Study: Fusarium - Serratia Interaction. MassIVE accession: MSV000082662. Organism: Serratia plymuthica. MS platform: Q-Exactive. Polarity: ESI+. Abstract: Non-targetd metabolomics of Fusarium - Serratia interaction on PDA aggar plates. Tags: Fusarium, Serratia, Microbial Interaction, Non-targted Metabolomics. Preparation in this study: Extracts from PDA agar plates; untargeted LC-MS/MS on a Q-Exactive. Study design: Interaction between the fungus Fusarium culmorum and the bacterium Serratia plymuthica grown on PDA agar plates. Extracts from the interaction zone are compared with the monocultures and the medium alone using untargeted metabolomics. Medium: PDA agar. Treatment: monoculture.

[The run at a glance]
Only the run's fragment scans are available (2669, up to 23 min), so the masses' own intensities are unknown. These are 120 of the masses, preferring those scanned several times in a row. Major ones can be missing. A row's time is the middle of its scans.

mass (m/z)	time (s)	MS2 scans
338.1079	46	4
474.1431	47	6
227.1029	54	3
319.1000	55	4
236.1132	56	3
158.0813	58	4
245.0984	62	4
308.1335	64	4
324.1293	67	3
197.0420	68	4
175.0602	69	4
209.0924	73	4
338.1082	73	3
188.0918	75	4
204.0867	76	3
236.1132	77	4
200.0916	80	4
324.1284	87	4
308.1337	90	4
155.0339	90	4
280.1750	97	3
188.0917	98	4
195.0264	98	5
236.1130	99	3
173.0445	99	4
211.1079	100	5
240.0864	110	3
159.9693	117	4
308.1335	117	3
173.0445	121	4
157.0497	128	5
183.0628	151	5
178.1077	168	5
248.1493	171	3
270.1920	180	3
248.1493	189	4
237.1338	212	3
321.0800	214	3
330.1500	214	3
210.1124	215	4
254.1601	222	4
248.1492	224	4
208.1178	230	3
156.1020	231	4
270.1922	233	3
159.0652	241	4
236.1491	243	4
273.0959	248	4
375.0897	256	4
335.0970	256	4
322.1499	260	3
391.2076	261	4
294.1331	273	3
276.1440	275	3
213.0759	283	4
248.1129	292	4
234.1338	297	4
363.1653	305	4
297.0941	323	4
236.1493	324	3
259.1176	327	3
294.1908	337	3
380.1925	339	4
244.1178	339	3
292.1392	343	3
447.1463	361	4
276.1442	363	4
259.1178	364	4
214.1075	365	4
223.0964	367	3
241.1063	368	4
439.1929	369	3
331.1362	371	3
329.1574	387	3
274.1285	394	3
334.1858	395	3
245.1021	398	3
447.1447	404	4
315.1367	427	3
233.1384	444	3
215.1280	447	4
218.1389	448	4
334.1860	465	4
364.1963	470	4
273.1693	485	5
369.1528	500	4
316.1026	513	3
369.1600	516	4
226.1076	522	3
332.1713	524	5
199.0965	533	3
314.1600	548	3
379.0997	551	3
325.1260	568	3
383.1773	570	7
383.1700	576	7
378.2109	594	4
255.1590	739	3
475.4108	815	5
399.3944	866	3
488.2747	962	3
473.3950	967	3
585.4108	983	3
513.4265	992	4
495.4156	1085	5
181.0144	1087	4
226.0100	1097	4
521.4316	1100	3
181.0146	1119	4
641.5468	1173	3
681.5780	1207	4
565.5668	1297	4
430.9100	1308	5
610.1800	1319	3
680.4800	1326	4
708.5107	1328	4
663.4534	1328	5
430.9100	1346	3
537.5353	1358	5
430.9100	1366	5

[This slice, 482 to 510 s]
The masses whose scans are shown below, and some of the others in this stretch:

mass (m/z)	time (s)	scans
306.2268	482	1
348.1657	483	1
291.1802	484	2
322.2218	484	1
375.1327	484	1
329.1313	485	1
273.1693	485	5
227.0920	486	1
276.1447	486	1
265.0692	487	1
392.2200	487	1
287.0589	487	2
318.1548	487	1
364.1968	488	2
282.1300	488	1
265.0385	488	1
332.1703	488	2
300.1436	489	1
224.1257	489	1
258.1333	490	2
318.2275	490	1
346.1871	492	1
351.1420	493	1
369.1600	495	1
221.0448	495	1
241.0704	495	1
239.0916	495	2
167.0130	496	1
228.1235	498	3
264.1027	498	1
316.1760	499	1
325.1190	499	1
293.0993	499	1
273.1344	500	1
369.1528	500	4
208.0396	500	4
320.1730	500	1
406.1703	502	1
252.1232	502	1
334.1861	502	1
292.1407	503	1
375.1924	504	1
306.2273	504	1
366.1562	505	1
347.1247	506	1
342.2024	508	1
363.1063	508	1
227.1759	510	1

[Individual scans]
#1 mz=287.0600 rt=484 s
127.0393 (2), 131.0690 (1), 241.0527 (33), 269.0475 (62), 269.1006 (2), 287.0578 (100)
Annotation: Ion formula probably C15H12ClN2O2+.

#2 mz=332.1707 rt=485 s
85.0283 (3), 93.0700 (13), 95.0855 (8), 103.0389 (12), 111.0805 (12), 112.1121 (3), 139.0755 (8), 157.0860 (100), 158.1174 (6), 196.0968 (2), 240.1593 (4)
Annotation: Composition C15H26NO7+; not identified further.

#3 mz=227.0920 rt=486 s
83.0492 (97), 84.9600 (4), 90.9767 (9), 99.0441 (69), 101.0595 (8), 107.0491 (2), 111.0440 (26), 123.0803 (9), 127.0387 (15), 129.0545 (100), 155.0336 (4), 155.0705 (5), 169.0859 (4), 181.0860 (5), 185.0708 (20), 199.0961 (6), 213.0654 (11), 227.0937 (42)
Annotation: Ranked ion formulas (unconfirmed): C11H15O5+, score 0.87. Top candidate: [M+H]+ of C11H14O5. Small ions: 99.0441 C5H7O2+, 83.0492 C5H7O+.

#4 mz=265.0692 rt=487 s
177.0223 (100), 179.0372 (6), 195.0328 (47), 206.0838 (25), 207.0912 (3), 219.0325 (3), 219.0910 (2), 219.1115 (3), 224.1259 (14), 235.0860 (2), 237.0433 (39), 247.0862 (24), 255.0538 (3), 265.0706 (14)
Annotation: Composition C12H10N4NaO2+; not identified further. Another ion of the same compound would help confirm this.

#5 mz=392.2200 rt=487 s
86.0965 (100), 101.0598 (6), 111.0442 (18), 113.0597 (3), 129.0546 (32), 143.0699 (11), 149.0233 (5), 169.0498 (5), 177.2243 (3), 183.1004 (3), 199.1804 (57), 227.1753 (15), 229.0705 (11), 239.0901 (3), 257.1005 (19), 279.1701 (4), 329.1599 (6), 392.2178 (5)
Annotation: Small ions: 111.0442 C6H7O2+, 101.0598 C5H9O2+, 86.0965 C5H12N+. Commonly read as 86.0965 (leucine or isoleucine immonium), though other structures fit.

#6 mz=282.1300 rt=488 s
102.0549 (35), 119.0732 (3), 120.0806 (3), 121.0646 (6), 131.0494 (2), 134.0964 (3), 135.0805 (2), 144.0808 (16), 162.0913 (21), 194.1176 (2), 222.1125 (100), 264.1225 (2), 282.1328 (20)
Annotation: Small ions: 144.0808 C10H10N+, 102.0549 C4H8NO2+.

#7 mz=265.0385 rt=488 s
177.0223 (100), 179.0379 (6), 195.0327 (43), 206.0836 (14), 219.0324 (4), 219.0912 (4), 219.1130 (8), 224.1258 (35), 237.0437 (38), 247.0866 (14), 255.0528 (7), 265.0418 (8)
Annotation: Ranked ion formulas (unconfirmed): C10H9N4O3S+, score 0.64; C9H13O7S+, score 0.34. Top candidate: [M+H]+ of C10H8N4O3S. Mass differences fit CO to 237.0437.

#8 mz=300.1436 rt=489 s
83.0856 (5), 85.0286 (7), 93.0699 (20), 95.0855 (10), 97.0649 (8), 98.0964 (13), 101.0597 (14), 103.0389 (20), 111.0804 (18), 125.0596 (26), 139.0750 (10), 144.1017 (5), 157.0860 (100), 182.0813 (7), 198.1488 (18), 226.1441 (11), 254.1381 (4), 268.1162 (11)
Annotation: Composition C14H22NO6+; not identified further.

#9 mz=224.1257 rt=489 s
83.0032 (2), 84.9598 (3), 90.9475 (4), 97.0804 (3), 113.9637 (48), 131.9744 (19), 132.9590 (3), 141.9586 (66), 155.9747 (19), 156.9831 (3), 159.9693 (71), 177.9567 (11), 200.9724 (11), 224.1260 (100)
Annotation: Reads as inorganic or metal-containing ion.

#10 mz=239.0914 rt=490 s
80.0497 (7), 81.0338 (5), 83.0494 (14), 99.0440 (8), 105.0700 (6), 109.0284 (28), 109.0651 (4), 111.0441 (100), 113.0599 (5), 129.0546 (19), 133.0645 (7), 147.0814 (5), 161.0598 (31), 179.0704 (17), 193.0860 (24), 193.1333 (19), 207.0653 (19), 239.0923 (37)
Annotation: Likely formula C12H14O5 ([M+H]+, ion C12H15O5+).
Structure candidates for C12H14O5 [M+H]+, most likely first:
4-(2,5-dimethyl-4-oxofuran-3-yl)oxy-2,5-dimethylfuran-3-one, CC1=C(OC2=C(C)OC(C)C2=O)C(=O)C(C)O1, p=0.16
CC1(OC2(C)CC=C(C=O)O2)CC=C(C=O)O1, p=0.06
other, p=0.78

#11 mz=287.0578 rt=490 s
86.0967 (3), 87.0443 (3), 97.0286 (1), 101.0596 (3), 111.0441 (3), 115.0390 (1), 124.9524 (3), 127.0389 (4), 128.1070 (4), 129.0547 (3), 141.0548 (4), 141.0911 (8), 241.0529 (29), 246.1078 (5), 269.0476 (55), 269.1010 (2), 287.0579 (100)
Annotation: Ion formula probably C15H12ClN2O2+.

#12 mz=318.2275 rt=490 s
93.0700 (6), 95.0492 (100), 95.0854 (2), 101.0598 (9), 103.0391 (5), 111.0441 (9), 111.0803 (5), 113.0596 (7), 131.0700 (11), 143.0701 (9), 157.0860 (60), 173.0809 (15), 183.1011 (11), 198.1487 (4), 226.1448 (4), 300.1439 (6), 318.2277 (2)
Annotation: Ranked ion formulas (unconfirmed): C16H32NO5+, score 0.53. Small ions: 157.0860 C8H13O3+, 111.0441 C6H7O2+, 101.0598 C5H9O2+, 95.0492 C6H7O+, 93.0700 C7H9+.

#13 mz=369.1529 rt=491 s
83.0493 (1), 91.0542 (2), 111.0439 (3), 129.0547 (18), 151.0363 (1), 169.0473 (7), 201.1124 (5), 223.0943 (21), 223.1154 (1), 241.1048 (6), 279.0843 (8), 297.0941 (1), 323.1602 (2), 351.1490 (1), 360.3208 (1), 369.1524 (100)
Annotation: Likely formula C16H26O8 ([M+Na]+, ion C16H26NaO8+).
Structure candidates for C16H26O8 [M+Na]+, most likely first:
6-[4-(5-carboxypentanoyloxy)butoxy]-6-oxohexanoic acid, O=C(O)CCCCC(=O)OCCCCOC(=O)CCCCC(=O)O, p=0.18
other, p=0.82

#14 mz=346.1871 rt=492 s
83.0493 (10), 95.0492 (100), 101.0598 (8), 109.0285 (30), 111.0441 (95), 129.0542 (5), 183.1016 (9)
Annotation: Likely formula C16H24O7 ([M+NH4]+, ion C16H28NO7+).

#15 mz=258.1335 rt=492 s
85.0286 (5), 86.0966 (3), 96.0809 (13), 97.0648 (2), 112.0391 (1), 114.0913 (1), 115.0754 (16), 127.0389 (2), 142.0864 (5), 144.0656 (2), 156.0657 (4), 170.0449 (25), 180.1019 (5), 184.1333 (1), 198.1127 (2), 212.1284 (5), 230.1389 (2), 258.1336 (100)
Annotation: Composition C12H20NO5+; not identified further.

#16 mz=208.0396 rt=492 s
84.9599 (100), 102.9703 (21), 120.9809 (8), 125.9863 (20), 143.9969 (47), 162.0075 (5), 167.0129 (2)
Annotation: Reads as calcium adduct ion (CaC7H10N3O2+).

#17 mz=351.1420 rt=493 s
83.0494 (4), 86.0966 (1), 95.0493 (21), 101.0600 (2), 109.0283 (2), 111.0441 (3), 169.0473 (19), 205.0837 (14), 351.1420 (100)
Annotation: Elutes with scan 14, and the two masses fit one molecule, C16H24O7, as [M+NH4]+ there and [M+Na]+ here. That would make the ion C16H24NaO7+.

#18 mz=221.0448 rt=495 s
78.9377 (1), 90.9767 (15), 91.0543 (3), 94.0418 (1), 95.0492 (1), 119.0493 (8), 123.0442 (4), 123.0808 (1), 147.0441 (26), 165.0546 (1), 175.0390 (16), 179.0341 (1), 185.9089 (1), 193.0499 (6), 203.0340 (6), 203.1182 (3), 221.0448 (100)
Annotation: Likely formula C11H8O5 ([M+H]+, ion C11H9O5+).

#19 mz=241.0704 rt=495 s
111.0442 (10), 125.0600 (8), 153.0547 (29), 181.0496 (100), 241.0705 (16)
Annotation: Likely formula C11H12O6 ([M+H]+, ion C11H13O6+).

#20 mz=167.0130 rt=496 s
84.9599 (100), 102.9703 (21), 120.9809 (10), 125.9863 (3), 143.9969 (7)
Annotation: Reads as inorganic or metal-containing ion.

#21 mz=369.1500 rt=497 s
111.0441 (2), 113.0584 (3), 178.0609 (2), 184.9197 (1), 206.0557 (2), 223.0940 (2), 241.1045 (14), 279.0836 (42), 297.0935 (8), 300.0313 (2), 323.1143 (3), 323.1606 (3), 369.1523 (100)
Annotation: Likely formula C16H26O8 ([M+Na]+, ion C16H26NaO8+). This scan alone may not settle the call.
Structure candidates for C16H26O8 [M+Na]+, most likely first:
6-[4-(5-carboxypentanoyloxy)butoxy]-6-oxohexanoic acid, O=C(O)CCCCC(=O)OCCCCOC(=O)CCCCC(=O)O, p=0.13
other, p=0.87

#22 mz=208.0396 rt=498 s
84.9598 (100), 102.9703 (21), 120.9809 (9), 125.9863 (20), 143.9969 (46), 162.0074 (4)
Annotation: Reads as calcium adduct ion (CaC7H10N3O2+).

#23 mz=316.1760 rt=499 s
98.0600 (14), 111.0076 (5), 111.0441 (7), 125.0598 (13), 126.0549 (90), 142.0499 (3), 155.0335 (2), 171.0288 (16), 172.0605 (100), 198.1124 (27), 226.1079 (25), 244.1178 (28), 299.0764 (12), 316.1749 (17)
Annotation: Composition C15H26NO6+; not identified further.

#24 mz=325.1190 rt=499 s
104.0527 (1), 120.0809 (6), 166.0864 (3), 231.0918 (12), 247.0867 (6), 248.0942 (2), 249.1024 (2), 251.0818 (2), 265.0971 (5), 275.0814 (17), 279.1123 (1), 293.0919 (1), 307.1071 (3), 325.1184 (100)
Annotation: Likely formula C18H16N2O4 ([M+H]+, ion C18H17N2O4+).

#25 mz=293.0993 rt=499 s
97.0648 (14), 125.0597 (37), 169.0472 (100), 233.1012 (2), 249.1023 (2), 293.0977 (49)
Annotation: Likely formula C13H18O6 ([M+Na]+, ion C13H18NaO6+).

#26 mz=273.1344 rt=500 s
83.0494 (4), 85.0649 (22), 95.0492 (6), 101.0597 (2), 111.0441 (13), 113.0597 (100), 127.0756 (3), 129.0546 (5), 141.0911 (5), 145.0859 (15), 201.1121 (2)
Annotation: Ion formula probably C13H21O6+.

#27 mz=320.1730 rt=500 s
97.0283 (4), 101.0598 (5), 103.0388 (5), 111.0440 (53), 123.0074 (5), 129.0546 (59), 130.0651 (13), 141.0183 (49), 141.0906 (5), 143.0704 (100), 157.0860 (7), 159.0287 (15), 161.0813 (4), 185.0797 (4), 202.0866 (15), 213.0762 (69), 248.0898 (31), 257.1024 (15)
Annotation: Small ions: 157.0860 C8H13O3+, 143.0704 C7H11O3+, 130.0651 C9H8N+, 129.0546 C6H9O3+, 111.0440 C6H7O2+.

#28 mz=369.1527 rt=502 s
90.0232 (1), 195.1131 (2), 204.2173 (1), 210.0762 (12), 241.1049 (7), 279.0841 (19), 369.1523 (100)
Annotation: Likely formula C16H26O8 ([M+Na]+, ion C16H26NaO8+). This scan alone may not settle the call.
Structure candidates for C16H26O8 [M+Na]+, most likely first:
6-[4-(5-carboxypentanoyloxy)butoxy]-6-oxohexanoic acid, O=C(O)CCCCC(=O)OCCCCOC(=O)CCCCC(=O)O, p=0.17
other, p=0.83

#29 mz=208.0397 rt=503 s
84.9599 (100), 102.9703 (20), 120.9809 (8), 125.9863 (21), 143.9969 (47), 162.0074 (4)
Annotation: Reads as calcium adduct ion (CaC7H10N3O2+).

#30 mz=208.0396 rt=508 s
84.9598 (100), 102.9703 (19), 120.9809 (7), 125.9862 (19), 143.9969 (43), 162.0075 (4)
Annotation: Reads as calcium adduct ion (CaC7H10N3O2+).

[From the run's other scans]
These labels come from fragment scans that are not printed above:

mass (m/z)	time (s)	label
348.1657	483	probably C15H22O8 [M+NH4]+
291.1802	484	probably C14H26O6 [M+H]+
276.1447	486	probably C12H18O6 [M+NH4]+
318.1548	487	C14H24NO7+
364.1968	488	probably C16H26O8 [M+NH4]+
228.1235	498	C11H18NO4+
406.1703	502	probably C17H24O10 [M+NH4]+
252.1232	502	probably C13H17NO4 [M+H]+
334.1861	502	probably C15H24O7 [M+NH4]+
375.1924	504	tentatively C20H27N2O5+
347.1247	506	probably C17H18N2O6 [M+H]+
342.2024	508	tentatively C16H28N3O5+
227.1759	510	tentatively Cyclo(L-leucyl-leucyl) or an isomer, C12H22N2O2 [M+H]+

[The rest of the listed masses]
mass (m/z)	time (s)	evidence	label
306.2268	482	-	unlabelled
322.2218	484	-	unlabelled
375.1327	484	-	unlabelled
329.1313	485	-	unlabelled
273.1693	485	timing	probably [M+H-H2O]+ of the molecule that gives 291.1802 (C14H26O6)
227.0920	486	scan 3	unlabelled
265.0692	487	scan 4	probably C12H10N4NaO2+
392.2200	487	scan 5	unlabelled
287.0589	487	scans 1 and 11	tentatively C15H12ClN2O2+
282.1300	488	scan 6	unlabelled
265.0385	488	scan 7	unlabelled
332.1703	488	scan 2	C15H26NO7+
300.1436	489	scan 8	C14H22NO6+
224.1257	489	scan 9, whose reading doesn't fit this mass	unlabelled
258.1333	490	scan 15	C12H20NO5+
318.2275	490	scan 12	unlabelled
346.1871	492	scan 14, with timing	probably [M+NH4]+ of the molecule that gives 351.1420 (C16H24O7)
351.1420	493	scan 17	probably C16H24O7 [M+Na]+
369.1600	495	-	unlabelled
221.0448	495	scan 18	probably C11H8O5 [M+H]+
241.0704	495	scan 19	probably C11H12O6 [M+H]+
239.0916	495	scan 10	probably C12H14O5 [M+H]+
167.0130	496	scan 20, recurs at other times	probably an inorganic or metal-containing ion (perhaps background, or a peak's tail)
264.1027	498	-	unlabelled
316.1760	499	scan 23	C15H26NO6+
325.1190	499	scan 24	probably C18H16N2O4 [M+H]+
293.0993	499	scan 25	probably C13H18O6 [M+Na]+
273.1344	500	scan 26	tentatively C13H21O6+
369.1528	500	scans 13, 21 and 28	probably C16H26O8 [M+Na]+
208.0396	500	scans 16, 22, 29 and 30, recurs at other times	probably a calcium adduct ion (perhaps background, or a peak's tail)
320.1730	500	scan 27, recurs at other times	unlabelled (perhaps background, or a peak's tail)
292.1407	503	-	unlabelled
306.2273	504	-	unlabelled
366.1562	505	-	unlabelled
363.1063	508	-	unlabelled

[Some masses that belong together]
- At 484 s, 2 masses probably come from one molecule, C14H26O6: 291.1802 [M+H]+ and 273.1693 [M+H-H2O]+.
- At 493 s, 2 masses probably come from one molecule, C16H24O7: 351.1420 [M+Na]+ and 346.1871 [M+NH4]+.